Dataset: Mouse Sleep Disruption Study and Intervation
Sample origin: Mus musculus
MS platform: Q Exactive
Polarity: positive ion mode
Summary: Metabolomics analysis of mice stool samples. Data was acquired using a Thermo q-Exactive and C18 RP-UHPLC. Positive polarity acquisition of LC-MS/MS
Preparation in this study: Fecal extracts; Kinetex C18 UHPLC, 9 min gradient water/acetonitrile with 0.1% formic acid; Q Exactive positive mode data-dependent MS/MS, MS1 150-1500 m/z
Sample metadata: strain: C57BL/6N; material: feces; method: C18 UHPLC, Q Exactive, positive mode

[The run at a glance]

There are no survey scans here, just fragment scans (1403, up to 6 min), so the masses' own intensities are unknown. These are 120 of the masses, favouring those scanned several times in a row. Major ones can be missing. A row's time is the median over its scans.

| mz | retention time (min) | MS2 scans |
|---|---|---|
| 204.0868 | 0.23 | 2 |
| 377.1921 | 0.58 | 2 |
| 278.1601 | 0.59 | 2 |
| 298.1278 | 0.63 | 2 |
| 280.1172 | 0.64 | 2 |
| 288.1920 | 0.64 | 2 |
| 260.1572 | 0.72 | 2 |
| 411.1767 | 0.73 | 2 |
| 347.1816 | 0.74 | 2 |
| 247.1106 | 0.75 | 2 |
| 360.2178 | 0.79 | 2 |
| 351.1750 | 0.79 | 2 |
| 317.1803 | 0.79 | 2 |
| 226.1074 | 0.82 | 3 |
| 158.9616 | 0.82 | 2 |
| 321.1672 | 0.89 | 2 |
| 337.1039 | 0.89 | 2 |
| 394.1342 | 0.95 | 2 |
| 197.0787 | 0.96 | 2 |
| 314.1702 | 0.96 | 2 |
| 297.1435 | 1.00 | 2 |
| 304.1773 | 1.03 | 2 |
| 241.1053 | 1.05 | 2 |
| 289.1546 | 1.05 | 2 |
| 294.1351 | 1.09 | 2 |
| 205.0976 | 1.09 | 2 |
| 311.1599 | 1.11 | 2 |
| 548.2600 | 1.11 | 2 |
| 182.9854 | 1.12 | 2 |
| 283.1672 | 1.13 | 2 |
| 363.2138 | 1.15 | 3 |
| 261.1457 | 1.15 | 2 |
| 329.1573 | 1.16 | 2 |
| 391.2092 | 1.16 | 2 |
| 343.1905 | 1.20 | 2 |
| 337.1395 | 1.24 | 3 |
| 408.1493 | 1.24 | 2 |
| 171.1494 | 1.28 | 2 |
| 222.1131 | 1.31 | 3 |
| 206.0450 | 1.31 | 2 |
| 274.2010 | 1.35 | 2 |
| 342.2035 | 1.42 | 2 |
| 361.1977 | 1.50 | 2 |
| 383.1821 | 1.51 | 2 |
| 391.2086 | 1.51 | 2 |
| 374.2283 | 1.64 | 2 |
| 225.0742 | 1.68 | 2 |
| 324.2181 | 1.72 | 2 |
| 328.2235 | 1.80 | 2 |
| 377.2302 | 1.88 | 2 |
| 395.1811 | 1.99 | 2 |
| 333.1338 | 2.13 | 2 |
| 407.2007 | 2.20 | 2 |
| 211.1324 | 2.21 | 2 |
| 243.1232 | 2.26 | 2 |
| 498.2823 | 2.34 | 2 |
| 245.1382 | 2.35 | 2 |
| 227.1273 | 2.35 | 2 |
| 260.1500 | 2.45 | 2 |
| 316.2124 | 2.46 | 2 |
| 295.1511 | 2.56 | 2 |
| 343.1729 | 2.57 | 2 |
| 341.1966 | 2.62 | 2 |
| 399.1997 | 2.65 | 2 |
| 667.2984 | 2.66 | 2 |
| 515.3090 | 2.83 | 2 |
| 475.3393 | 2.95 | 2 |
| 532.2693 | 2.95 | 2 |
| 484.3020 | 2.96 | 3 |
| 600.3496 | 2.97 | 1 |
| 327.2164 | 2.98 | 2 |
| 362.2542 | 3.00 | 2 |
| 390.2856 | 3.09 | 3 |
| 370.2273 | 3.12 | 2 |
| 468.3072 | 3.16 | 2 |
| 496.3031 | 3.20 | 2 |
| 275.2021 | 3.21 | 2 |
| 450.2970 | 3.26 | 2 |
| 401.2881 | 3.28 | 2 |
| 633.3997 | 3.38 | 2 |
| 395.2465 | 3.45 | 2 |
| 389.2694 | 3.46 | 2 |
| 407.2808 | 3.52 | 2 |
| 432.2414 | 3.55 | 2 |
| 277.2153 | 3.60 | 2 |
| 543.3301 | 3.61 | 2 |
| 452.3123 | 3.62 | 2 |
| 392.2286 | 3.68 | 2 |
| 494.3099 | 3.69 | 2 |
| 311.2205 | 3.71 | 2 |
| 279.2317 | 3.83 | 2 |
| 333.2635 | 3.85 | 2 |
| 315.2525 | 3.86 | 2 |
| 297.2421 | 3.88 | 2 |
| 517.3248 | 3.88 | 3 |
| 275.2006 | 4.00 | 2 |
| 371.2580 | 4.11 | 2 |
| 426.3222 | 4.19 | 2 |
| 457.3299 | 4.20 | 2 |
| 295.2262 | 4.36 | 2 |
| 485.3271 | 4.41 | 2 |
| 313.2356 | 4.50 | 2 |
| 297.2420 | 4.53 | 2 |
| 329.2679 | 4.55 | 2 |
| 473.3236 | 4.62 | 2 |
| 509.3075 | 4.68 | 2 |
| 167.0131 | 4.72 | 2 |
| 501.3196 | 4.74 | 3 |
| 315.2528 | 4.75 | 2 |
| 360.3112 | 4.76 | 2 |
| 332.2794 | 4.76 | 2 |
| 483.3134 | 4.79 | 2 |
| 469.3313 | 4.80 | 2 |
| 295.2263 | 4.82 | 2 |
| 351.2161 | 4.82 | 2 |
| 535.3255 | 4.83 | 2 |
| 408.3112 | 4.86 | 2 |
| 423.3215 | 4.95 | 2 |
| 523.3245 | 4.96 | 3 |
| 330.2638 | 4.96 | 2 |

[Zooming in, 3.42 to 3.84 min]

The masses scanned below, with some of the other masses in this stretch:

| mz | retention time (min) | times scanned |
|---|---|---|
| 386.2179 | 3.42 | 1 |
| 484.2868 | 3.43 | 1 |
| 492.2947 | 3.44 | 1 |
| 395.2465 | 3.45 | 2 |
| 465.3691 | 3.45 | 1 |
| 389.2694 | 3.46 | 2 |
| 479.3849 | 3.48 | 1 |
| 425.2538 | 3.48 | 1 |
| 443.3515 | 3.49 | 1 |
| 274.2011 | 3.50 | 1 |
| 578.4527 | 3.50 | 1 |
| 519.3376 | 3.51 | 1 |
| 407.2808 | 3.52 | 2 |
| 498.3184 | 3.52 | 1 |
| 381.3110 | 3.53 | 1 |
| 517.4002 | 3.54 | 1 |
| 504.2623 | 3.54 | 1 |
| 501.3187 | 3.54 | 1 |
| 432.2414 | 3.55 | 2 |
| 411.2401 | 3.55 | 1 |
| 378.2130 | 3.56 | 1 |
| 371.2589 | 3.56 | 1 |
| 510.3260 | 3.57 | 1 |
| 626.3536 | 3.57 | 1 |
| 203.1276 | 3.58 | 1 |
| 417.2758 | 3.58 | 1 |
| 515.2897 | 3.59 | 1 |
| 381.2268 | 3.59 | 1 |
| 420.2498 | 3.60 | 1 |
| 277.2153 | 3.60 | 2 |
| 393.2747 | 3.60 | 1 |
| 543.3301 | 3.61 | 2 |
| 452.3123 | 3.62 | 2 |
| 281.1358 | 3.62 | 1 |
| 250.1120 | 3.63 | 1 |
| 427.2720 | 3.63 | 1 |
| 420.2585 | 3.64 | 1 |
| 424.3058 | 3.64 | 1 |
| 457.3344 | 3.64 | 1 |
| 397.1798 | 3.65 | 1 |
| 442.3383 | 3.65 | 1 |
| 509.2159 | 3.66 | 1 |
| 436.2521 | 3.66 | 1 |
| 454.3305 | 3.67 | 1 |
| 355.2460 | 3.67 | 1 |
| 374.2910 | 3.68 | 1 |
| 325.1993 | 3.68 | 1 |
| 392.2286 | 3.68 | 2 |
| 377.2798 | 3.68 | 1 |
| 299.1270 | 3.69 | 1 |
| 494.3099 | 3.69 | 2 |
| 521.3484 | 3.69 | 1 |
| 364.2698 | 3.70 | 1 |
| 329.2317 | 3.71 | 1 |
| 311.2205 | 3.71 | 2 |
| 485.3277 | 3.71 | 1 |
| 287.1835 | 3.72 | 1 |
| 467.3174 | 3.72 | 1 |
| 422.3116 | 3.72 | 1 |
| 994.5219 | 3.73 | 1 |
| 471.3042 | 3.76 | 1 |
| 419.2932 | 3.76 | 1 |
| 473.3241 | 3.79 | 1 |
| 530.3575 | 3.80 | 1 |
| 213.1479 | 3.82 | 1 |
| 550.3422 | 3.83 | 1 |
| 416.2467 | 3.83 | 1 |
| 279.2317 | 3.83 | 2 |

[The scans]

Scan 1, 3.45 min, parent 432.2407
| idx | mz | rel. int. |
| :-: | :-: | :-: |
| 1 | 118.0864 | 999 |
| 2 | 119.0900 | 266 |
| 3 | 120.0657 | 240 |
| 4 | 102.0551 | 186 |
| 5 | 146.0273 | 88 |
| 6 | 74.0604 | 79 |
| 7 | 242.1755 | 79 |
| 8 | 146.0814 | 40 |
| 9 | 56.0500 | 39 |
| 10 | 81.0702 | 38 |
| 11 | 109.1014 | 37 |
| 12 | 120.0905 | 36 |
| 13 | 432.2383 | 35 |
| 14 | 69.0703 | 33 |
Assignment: Tentative composition C21H38NO6S+. A better scan would help confirm this.
Annotated peaks: m/z 432.2383 C21H38NO6S+ precursor | m/z 242.1755 C13H24NO3+ | m/z 146.0814 C6H12NO3+ | m/z 146.0273 C5H8NO2S+ | m/z 120.0657 C4H10NO3+ | m/z 118.0864 C5H12NO2+ | m/z 102.0551 C4H8NO2+ | m/z 74.0604 C3H8NO+

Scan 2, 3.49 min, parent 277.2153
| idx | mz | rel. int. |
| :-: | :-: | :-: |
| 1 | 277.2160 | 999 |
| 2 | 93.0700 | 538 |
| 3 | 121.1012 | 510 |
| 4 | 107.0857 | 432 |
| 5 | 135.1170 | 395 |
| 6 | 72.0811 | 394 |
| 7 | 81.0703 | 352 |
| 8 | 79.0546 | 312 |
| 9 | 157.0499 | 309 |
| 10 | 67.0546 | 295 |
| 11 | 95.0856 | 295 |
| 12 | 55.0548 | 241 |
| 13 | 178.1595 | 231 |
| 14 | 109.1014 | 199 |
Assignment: Low-mass fragments fit 135.1170 C10H15+, 109.1014 C8H13+, 107.0857 C8H11+, 95.0856 C7H11+, 93.0700 C7H9+, 81.0703 C6H9+, 79.0546 C6H7+, 72.0811 C4H10N+, 67.0546 C5H7+, 55.0548 C4H7+.

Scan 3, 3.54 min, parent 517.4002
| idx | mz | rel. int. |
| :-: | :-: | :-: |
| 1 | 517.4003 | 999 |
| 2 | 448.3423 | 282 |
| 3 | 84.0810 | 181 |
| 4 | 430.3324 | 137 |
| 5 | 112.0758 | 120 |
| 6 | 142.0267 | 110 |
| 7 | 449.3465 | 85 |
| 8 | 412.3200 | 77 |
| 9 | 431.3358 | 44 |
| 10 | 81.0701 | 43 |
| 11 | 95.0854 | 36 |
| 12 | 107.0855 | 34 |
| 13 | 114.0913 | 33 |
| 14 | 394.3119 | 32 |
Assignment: Low-mass fragments fit 107.0855 C8H11+, 95.0854 C7H11+, 84.0810 C5H10N+, 81.0701 C6H9+. Possible markers: 84.0810 (lysine or pipecolate immonium).

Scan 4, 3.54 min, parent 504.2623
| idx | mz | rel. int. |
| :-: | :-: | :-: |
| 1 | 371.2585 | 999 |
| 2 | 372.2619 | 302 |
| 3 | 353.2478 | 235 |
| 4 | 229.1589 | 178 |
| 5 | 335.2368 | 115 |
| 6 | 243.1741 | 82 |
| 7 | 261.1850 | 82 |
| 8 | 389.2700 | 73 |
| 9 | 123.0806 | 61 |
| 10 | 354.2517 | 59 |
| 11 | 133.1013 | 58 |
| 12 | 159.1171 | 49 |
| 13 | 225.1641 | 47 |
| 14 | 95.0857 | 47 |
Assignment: The ion is C24H42NO8S+.

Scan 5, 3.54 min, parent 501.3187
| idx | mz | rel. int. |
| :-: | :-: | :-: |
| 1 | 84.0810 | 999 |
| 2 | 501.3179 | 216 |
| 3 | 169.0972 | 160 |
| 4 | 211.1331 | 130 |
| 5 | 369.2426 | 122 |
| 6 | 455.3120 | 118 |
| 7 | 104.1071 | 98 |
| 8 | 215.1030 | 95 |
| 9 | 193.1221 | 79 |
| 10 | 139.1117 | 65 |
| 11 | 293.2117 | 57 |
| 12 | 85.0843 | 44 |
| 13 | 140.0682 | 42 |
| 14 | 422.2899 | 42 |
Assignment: Neutral losses: CH2O2 to 455.3120. Tentative formulas, best first: C25H45N2O8+, score 0.68. If right, neutral C25H44N2O8, [M+H]+. Under C25H45N2O8+: fragments: 455.3120 C24H43N2O6+, 422.2899 C24H40NO5+, 369.2426 C24H33O3+, 293.2117 C18H29O3+, 215.1030 C9H15N2O4+, 211.1331 C12H19O3+, 193.1221 C12H17O2+, 169.0972 C8H13N2O2+, 139.1117 C9H15O+, 104.1071 C5H14NO+, 84.0810 C5H10N+.

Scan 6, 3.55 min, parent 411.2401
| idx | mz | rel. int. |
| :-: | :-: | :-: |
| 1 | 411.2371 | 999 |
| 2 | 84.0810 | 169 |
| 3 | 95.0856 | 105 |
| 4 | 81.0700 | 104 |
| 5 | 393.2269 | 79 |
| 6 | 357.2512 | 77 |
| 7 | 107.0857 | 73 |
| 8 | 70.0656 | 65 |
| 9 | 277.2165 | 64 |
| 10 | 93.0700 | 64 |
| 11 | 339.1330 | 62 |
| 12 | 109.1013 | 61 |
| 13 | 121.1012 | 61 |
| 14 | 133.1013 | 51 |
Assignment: Tentative formulas, best first: C23H31N4O3+, score 0.55. If right, neutral C23H30N4O3, [M+H]+. Under C23H31N4O3+: peaks explained: 393.2269 C23H29N4O2+, 109.1013 C8H13+, 107.0857 C8H11+, 95.0856 C7H11+, 93.0700 C7H9+, 84.0810 C5H10N+, 81.0700 C6H9+, 70.0656 C4H8N+.

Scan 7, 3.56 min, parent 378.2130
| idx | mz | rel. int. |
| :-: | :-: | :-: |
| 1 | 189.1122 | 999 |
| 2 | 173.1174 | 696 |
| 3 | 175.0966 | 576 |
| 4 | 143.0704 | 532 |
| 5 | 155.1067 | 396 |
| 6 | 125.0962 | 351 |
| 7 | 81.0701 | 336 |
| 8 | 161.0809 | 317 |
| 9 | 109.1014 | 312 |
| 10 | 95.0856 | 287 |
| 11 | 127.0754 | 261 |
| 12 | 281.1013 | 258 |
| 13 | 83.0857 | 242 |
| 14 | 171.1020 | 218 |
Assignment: Low-mass fragments fit 109.1014 C8H13+, 95.0856 C7H11+, 83.0857 C6H11+, 81.0701 C6H9+. Tentative formulas, best first: C17H32NO8+, score 0.45.

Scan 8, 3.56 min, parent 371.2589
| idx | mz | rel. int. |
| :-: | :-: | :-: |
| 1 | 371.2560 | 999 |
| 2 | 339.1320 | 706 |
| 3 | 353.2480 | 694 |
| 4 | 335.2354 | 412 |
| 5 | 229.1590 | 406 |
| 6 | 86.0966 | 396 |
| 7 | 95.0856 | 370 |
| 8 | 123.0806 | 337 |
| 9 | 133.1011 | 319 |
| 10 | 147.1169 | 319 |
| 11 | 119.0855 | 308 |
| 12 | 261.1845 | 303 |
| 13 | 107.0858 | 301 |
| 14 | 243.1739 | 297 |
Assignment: Neutral losses: H2O to 353.2480. Low-mass fragments fit 147.1169 C11H15+, 119.0855 C9H11+, 107.0858 C8H11+, 95.0856 C7H11+, 86.0966 C5H12N+. Possible markers: 86.0966 (leucine or isoleucine immonium).

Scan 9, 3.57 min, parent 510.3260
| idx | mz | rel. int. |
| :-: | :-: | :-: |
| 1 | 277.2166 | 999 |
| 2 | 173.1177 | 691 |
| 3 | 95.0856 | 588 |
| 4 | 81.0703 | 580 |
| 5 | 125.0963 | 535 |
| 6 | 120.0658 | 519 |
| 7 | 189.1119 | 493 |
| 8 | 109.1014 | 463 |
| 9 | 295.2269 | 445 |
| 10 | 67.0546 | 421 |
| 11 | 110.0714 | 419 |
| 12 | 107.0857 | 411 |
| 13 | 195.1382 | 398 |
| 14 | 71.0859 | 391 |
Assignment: Tentative formulas, best first: C28H48NO5S+, score 0.51. If right, neutral C28H47NO5S, [M+H]+. Under C28H48NO5S+: fragment formulas: 295.2269 C18H31O3+, 277.2166 C18H29O2+, 195.1382 C12H19O2+, 189.1119 C9H17O4+, 173.1177 C9H17O3+, 125.0963 C8H13O+, 120.0658 C4H10NO3+, 109.1014 C8H13+, 107.0857 C8H11+, 95.0856 C7H11+, 81.0703 C6H9+, 71.0859 C5H11+, 67.0546 C5H7+.

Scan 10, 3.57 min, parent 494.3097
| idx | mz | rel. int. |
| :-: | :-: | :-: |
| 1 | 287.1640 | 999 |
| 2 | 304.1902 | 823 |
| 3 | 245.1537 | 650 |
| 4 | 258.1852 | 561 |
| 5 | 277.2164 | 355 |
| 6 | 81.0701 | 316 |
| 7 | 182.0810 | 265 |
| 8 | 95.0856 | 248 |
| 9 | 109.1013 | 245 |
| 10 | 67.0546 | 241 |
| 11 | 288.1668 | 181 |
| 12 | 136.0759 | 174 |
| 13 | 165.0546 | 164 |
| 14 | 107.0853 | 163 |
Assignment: C27H44NO7+; most likely C27H43NO7 as [M+H]+. No structure assigned.
Annotated peaks: m/z 304.1902 C18H26NO3+ | m/z 287.1640 C18H23O3+ | m/z 277.2164 C18H29O2+ | m/z 258.1852 C17H24NO+ | m/z 245.1537 C16H21O2+ | m/z 182.0810 C9H12NO3+ | m/z 165.0546 C9H9O3+ | m/z 136.0759 C8H10NO+ | m/z 109.1013 C8H13+ | m/z 107.0853 C8H11+ | m/z 95.0856 C7H11+ | m/z 81.0701 C6H9+ | m/z 67.0546 C5H7+

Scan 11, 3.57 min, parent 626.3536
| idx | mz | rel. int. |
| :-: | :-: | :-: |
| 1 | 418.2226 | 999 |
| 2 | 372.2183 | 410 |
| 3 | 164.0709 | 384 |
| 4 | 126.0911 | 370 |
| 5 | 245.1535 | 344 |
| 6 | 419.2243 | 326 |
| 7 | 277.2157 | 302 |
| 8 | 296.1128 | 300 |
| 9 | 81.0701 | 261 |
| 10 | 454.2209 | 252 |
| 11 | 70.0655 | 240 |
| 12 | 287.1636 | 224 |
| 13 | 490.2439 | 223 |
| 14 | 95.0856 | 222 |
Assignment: Tentative composition C33H48N5O7+. Another ion of the same compound would help confirm this.
Annotated peaks: m/z 454.2209 C26H32NO6+ | m/z 287.1636 C18H23O3+ | m/z 277.2157 C18H29O2+ | m/z 245.1535 C16H21O2+ | m/z 164.0709 C9H10NO2+ | m/z 126.0911 C7H12NO+ | m/z 95.0856 C7H11+ | m/z 81.0701 C6H9+ | m/z 70.0655 C4H8N+

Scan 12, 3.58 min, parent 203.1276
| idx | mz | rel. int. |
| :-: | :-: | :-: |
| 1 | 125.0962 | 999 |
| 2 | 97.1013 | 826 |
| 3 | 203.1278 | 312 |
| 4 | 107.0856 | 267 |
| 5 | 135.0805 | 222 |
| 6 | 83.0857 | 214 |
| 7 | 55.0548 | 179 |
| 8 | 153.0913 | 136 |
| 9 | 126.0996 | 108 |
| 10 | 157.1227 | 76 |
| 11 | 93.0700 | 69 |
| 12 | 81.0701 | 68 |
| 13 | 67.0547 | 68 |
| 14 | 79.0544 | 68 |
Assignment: Tentatively COC(=O)CCCCCCCC(=O)O (C10H18O4, [M+H]+).
Chance of each structure for C10H18O4 [M+H]+: COC(=O)CCCCCCCC(=O)O 66% | Sebacic acid, O=C(O)CCCCCCCCC(=O)O 9% | none of these 25%
Annotated peaks: m/z 203.1278 C10H19O4+ precursor | m/z 157.1227 C9H17O2+ | m/z 153.0913 C9H13O2+ | m/z 135.0805 C9H11O+ | m/z 125.0962 C8H13O+ | m/z 107.0856 C8H11+ | m/z 97.1013 C7H13+ | m/z 93.0700 C7H9+ | m/z 83.0857 C6H11+ | m/z 81.0701 C6H9+ | m/z 79.0544 C6H7+ | m/z 67.0547 C5H7+ | m/z 55.0548 C4H7+

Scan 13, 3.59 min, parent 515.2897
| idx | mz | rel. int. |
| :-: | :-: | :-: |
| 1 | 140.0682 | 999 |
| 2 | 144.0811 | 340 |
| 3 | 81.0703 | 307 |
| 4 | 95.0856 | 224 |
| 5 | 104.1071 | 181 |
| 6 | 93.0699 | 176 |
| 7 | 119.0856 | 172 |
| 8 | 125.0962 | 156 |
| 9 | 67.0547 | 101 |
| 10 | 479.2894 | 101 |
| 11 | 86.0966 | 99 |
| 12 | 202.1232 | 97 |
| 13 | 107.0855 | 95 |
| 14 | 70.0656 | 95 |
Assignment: Low-mass fragments fit 144.0811 C10H10N+, 119.0856 C9H11+, 107.0855 C8H11+, 104.1071 C5H14NO+, 95.0856 C7H11+, 93.0699 C7H9+, 86.0966 C5H12N+, 81.0703 C6H9+, 70.0656 C4H8N+, 67.0547 C5H7+. Possible markers: 104.1071 (choline).

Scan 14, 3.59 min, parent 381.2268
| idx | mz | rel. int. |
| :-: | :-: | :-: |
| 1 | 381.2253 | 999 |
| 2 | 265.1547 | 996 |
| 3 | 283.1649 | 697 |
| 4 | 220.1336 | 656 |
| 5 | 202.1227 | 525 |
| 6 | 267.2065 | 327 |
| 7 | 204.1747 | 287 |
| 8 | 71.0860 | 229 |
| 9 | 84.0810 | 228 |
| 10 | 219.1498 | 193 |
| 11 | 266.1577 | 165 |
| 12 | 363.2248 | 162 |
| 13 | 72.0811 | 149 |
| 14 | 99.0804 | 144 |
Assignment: Low-mass fragments fit 84.0810 C5H10N+, 72.0811 C4H10N+, 71.0860 C5H11+. Possible markers: 84.0810 (lysine or pipecolate immonium).

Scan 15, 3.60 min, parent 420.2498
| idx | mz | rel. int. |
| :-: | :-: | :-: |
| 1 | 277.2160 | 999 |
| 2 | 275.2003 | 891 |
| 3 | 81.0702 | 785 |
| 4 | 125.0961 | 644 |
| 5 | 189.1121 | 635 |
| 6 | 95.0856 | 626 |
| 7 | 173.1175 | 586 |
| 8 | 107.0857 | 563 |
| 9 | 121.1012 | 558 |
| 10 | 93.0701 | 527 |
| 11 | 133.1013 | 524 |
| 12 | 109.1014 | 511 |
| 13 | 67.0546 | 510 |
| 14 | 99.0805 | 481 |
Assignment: Low-mass fragments fit 109.1014 C8H13+, 107.0857 C8H11+, 95.0856 C7H11+, 93.0701 C7H9+, 81.0702 C6H9+, 67.0546 C5H7+. Tentative formulas, best first: C22H34N3O5+, score 0.19; C20H39NO6P+, score 0.14.

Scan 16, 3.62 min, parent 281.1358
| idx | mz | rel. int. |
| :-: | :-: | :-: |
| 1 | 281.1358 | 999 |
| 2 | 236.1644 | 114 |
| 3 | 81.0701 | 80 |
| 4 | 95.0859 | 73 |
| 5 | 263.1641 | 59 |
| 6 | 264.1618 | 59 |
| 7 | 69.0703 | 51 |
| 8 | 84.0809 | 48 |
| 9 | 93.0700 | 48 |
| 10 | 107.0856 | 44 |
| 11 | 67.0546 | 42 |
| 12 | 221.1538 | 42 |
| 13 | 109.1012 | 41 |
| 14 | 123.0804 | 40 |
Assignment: Low-mass fragments fit 109.1012 C8H13+, 107.0856 C8H11+, 95.0859 C7H11+, 93.0700 C7H9+, 84.0809 C5H10N+, 81.0701 C6H9+, 69.0703 C5H9+, 67.0546 C5H7+. Possible markers: 84.0809 (lysine or pipecolate immonium).

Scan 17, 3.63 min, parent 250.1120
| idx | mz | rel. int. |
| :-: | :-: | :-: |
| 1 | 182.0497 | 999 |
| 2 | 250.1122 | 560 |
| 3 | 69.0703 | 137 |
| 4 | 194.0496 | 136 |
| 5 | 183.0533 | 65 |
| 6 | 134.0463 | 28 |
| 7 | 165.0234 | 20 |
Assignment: Tentatively N-(3-methylbut-2-enyl)-2-methylsulfanyl-7H-purin-6-amine, CSc1nc(NCC=C(C)C)c2[nH]cnc2n1 (C11H15N5S, [M+H]+).
Chance of each structure for C11H15N5S [M+H]+: N-(3-methylbut-2-enyl)-2-methylsulfanyl-7H-purin-6-amine, CSc1nc(NCC=C(C)C)c2[nH]cnc2n1 62% | none of these 38%
Annotated peaks: m/z 250.1122 C11H16N5S+ precursor | m/z 194.0496 C7H8N5S+ | m/z 182.0497 C6H8N5S+ | m/z 69.0703 C5H9+

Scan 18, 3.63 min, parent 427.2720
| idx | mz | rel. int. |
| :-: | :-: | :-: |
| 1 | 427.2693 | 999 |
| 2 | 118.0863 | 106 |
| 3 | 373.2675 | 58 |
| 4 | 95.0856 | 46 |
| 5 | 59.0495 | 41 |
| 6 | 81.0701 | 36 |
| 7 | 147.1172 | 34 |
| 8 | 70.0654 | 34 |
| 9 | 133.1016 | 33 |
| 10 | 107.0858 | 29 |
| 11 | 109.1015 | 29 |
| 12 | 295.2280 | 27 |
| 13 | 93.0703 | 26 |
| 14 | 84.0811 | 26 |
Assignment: Neutral losses: C5H8O4 to 295.2280. Low-mass fragments fit 147.1172 C11H15+, 118.0863 C5H12NO2+, 109.1015 C8H13+, 107.0858 C8H11+, 95.0856 C7H11+, 93.0703 C7H9+, 84.0811 C5H10N+, 81.0701 C6H9+, 70.0654 C4H8N+, 59.0495 C3H7O+. Possible markers: 84.0811 (lysine or pipecolate immonium), 70.0654 (proline immonium).

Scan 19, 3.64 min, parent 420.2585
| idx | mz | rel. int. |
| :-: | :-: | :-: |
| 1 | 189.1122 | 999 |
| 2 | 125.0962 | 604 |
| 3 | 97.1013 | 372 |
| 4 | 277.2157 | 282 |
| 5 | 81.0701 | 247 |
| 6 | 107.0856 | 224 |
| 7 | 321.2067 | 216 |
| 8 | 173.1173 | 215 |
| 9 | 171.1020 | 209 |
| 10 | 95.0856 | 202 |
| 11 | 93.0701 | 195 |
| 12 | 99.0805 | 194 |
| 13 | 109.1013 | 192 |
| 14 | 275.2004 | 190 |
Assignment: Tentative composition C20H38NO8+.
Annotated peaks: m/z 321.2067 C19H29O4+ | m/z 277.2157 C18H29O2+ | m/z 275.2004 C18H27O2+ | m/z 189.1122 C9H17O4+ | m/z 173.1173 C9H17O3+ | m/z 171.1020 C9H15O3+ | m/z 125.0962 C8H13O+ | m/z 109.1013 C8H13+ | m/z 107.0856 C8H11+ | m/z 99.0805 C6H11O+ | m/z 97.1013 C7H13+ | m/z 95.0856 C7H11+ | m/z 93.0701 C7H9+ | m/z 81.0701 C6H9+

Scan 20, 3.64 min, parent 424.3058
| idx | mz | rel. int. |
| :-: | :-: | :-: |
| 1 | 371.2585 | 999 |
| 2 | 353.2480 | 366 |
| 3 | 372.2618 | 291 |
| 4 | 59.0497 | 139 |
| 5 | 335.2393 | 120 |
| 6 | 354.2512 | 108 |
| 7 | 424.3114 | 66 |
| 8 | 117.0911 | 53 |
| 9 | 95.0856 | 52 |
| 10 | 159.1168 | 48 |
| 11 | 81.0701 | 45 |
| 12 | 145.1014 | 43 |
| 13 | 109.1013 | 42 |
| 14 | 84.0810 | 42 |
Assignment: Likely 3-Dehydrocholic acid, CC(CCC(=O)O)C1CCC2C3C(O)CC4CC(=O)CCC4(C)C3CC(O)C12C or a close isomer (C24H38O5, [M+NH4]+).
Chance of each structure for C24H38O5 [M+NH4]+: 3-Dehydrocholic acid, CC(CCC(=O)O)C1CCC2C3C(O)CC4CC(=O)CCC4(C)C3CC(O)C12C 38% | none of these 62%
Annotated peaks: m/z 424.3114 C24H42NO5+ precursor | m/z 371.2585 C24H35O3+ | m/z 353.2480 C24H33O2+ | m/z 335.2393 C24H31O+ | m/z 159.1168 C12H15+ | m/z 145.1014 C11H13+ | m/z 117.0911 C6H13O2+ | m/z 109.1013 C8H13+ | m/z 95.0856 C7H11+ | m/z 81.0701 C6H9+ | m/z 59.0497 C3H7O+

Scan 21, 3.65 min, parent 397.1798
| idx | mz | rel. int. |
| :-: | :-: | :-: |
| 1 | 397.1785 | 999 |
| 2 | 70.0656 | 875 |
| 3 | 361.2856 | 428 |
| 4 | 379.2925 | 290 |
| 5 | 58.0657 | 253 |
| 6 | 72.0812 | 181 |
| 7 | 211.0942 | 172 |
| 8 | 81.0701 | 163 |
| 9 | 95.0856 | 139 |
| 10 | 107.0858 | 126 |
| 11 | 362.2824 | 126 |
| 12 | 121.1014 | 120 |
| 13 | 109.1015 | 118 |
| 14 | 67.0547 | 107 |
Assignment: Low-mass fragments fit 109.1015 C8H13+, 107.0858 C8H11+, 95.0856 C7H11+, 81.0701 C6H9+, 72.0812 C4H10N+, 70.0656 C4H8N+, 67.0547 C5H7+, 58.0657 C3H8N+. Possible markers: 70.0656 (proline immonium).

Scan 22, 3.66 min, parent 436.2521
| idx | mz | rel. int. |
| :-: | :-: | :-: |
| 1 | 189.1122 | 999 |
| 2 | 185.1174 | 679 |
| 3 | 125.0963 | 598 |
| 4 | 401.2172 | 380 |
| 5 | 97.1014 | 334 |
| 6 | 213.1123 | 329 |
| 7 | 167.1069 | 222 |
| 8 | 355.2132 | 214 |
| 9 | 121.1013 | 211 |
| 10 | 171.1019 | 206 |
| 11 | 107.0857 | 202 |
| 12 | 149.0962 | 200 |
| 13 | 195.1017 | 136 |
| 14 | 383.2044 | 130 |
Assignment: C20H38NO9+; most likely C20H34O9 as [M+NH4]+. No structure assigned.
Annotated peaks: m/z 401.2172 C20H33O8+ | m/z 383.2044 C20H31O7+ | m/z 355.2132 C19H31O6+ | m/z 213.1123 C11H17O4+ | m/z 195.1017 C11H15O3+ | m/z 189.1122 C9H17O4+ | m/z 185.1174 C10H17O3+ | m/z 171.1019 C9H15O3+ | m/z 167.1069 C10H15O2+ | m/z 149.0962 C10H13O+ | m/z 125.0963 C8H13O+ | m/z 107.0857 C8H11+ | m/z 97.1014 C7H13+

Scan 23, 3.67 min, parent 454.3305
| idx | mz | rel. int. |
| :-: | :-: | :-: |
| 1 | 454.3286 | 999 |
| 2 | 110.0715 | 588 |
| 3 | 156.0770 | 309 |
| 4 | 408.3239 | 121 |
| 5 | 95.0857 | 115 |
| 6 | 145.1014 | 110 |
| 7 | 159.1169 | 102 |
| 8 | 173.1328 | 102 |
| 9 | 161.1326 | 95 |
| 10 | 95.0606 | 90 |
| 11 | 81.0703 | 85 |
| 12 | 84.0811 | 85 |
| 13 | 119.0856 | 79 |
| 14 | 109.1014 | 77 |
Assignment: Neutral losses: CH2O2 to 408.3239. Low-mass fragments fit 173.1328 C13H17+, 161.1326 C12H17+, 159.1169 C12H15+, 145.1014 C11H13+, 119.0856 C9H11+, 109.1014 C8H13+, 95.0857 C7H11+, 95.0606 C5H7N2+, 84.0811 C5H10N+, 81.0703 C6H9+. Tentative formulas, best first: C24H44N3O5+, score 0.38.

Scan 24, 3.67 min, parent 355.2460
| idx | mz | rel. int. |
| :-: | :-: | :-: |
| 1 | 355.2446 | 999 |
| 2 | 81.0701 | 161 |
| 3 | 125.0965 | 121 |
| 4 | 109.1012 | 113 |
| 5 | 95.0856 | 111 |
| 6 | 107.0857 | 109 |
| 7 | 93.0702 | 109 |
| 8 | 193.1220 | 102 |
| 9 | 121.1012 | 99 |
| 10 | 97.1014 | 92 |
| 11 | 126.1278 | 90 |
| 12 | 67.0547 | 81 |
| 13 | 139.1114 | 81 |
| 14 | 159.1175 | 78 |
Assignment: Low-mass fragments fit 159.1175 C12H15+, 126.1278 C8H16N+, 109.1012 C8H13+, 107.0857 C8H11+, 97.1014 C7H13+, 95.0856 C7H11+, 93.0702 C7H9+, 81.0701 C6H9+, 67.0547 C5H7+.

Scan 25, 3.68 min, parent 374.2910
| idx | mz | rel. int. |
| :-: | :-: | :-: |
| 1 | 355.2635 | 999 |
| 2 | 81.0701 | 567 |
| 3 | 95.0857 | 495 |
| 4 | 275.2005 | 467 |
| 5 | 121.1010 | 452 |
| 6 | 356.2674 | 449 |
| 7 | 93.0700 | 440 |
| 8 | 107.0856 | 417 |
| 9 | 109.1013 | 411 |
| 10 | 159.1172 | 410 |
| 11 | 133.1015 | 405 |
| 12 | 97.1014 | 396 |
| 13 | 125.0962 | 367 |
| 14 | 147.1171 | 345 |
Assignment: C20H40NO5+; most likely C20H36O5 as [M+NH4]+. No structure assigned.
Annotated peaks: m/z 275.2005 C18H27O2+ | m/z 159.1172 C12H15+ | m/z 147.1171 C11H15+ | m/z 125.0962 C8H13O+ | m/z 109.1013 C8H13+ | m/z 107.0856 C8H11+ | m/z 97.1014 C7H13+ | m/z 95.0857 C7H11+ | m/z 93.0700 C7H9+ | m/z 81.0701 C6H9+

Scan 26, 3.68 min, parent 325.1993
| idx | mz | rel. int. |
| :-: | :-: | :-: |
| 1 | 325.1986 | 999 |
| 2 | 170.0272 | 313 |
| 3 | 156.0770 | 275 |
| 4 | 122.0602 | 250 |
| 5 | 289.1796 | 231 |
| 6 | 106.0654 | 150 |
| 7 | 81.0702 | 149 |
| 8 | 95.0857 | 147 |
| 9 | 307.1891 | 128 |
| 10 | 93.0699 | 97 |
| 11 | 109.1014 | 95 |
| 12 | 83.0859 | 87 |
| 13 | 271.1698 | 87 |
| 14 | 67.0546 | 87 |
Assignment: Neutral losses: H2O to 307.1891, 2 H2O to 289.1796. Low-mass fragments fit 109.1014 C8H13+, 106.0654 C7H8N+, 95.0857 C7H11+, 93.0699 C7H9+, 83.0859 C6H11+, 81.0702 C6H9+, 67.0546 C5H7+.

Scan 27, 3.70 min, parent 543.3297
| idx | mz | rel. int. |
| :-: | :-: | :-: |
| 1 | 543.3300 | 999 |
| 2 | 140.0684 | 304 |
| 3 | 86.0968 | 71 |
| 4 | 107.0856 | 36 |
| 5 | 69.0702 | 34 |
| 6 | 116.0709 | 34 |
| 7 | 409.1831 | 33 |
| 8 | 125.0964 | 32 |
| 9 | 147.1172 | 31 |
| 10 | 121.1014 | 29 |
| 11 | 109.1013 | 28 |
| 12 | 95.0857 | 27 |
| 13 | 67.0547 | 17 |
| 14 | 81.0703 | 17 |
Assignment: Low-mass fragments fit 147.1172 C11H15+, 116.0709 C5H10NO2+, 109.1013 C8H13+, 107.0856 C8H11+, 95.0857 C7H11+, 86.0968 C5H12N+, 81.0703 C6H9+, 69.0702 C5H9+, 67.0547 C5H7+. Possible markers: 86.0968 (leucine or isoleucine immonium).

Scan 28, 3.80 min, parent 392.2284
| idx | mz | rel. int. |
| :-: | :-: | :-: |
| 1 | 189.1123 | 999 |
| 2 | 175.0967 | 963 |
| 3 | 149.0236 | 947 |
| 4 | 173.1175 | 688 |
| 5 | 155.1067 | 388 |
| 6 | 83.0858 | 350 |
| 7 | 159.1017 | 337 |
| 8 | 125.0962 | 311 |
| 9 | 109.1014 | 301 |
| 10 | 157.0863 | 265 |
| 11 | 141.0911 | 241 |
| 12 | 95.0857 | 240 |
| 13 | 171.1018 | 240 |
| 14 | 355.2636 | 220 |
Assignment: C18H34NO8+; most likely C18H30O8 as [M+NH4]+. No structure assigned.
Chance of each structure for C18H30O8 [M+NH4]+: O=C(O)CCCCCCCC(=O)OCOC(=O)CCCCCCC(=O)O (in silico) 22% | 9-(8-carboxyoctanoylperoxy)-9-oxononanoic acid, O=C(O)CCCCCCCC(=O)OOC(=O)CCCCCCCC(=O)O 6% | none of these 72%
Annotated peaks: m/z 189.1123 C9H17O4+ | m/z 175.0967 C8H15O4+ | m/z 173.1175 C9H17O3+ | m/z 171.1018 C9H15O3+ | m/z 159.1017 C8H15O3+ | m/z 157.0863 C8H13O3+ | m/z 155.1067 C9H15O2+ | m/z 149.0236 C8H5O3+ | m/z 141.0911 C8H13O2+ | m/z 125.0962 C8H13O+ | m/z 109.1014 C8H13+ | m/z 95.0857 C7H11+ | m/z 83.0858 C6H11+

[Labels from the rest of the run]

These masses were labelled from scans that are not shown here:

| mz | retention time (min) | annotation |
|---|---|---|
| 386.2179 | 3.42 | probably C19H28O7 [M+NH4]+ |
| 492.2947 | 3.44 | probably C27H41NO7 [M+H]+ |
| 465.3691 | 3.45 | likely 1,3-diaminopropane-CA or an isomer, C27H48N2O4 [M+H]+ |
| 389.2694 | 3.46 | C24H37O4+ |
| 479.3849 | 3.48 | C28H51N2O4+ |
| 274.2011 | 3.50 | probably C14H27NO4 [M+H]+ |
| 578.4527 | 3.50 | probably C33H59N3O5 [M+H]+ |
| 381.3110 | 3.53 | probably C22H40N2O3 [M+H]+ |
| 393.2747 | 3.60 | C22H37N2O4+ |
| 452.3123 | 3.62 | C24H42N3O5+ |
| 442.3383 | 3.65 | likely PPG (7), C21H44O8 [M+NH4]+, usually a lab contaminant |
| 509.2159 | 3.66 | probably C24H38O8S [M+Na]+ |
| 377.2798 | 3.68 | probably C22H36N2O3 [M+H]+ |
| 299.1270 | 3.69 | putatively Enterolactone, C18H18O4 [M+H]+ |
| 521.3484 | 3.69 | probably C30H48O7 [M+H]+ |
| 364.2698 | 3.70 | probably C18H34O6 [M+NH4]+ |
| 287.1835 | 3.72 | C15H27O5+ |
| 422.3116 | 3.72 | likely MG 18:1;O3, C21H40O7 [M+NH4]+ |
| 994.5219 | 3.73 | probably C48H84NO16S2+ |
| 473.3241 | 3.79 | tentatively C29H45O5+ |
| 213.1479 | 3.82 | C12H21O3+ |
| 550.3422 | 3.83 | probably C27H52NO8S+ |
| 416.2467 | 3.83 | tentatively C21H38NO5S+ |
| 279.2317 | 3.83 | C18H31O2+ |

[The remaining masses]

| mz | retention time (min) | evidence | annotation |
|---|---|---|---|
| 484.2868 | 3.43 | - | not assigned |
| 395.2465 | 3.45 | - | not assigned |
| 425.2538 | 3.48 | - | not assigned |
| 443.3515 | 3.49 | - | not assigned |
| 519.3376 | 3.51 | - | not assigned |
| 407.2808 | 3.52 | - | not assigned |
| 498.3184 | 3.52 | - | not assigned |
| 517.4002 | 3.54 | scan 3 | not assigned |
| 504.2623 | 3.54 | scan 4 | probably C24H42NO8S+ |
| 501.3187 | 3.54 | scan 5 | not assigned |
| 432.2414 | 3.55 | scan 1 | tentatively C21H38NO6S+ |
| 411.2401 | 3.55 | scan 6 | not assigned |
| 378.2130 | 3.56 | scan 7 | not assigned |
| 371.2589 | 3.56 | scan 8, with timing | probably [M+H-2H2O]+ of the molecule that gives 424.3058 (likely 3-Dehydrocholic acid or an isomer) |
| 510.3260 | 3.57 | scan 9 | not assigned |
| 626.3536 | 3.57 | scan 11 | tentatively C33H48N5O7+ |
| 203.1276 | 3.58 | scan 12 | tentatively COC(=O)CCCCCCCC(=O)O, C10H18O4 [M+H]+ |
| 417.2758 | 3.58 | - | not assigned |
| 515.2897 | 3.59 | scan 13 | not assigned |
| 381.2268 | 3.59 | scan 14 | not assigned |
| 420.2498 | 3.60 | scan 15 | not assigned |
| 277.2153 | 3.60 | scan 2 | not assigned |
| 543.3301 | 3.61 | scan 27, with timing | probably [M+Na]+ of the molecule that gives 521.3484 (C30H48O7) |
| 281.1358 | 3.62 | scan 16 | not assigned |
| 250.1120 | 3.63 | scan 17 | tentatively N-(3-methylbut-2-enyl)-2-methylsulfanyl-7H-purin-6-amine, C11H15N5S [M+H]+ |
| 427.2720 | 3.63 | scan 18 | not assigned |
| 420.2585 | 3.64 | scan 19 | tentatively C20H38NO8+ |
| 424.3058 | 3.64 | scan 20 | likely 3-Dehydrocholic acid or an isomer, C24H38O5 [M+NH4]+ |
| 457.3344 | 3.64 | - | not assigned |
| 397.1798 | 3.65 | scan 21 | not assigned |
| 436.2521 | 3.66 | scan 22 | probably C20H34O9 [M+NH4]+ |
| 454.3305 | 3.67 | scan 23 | not assigned |
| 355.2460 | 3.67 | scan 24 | not assigned |
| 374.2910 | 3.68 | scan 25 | probably C20H36O5 [M+NH4]+ |
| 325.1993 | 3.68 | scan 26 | not assigned |
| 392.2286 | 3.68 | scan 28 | probably C18H30O8 [M+NH4]+ |
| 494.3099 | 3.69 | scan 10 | probably C27H43NO7 [M+H]+ |
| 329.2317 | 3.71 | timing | probably [M+H-H2O]+ of the molecule that gives 364.2698 (C18H34O6) |
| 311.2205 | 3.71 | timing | probably [M+H-2H2O]+ of the molecule that gives 364.2698 (C18H34O6) |
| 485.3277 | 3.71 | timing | probably [M+H-2H2O]+ of the molecule that gives 521.3484 (C30H48O7) |
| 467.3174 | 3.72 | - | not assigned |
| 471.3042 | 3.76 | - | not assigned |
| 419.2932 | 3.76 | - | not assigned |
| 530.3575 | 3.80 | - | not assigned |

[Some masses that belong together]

- At 3.64 min, 2 masses probably come from one molecule, likely 3-Dehydrocholic acid or an isomer (C24H38O5): 424.3058 [M+NH4]+ and 371.2589 [M+H-2H2O]+.
- At 3.69 min, 3 masses probably come from one molecule, C30H48O7: 521.3484 [M+H]+, 543.3301 [M+Na]+ and 485.3277 [M+H-2H2O]+.
- At 3.70 min, 3 masses probably come from one molecule, C18H34O6: 364.2698 [M+NH4]+, 329.2317 [M+H-H2O]+ and 311.2205 [M+H-2H2O]+.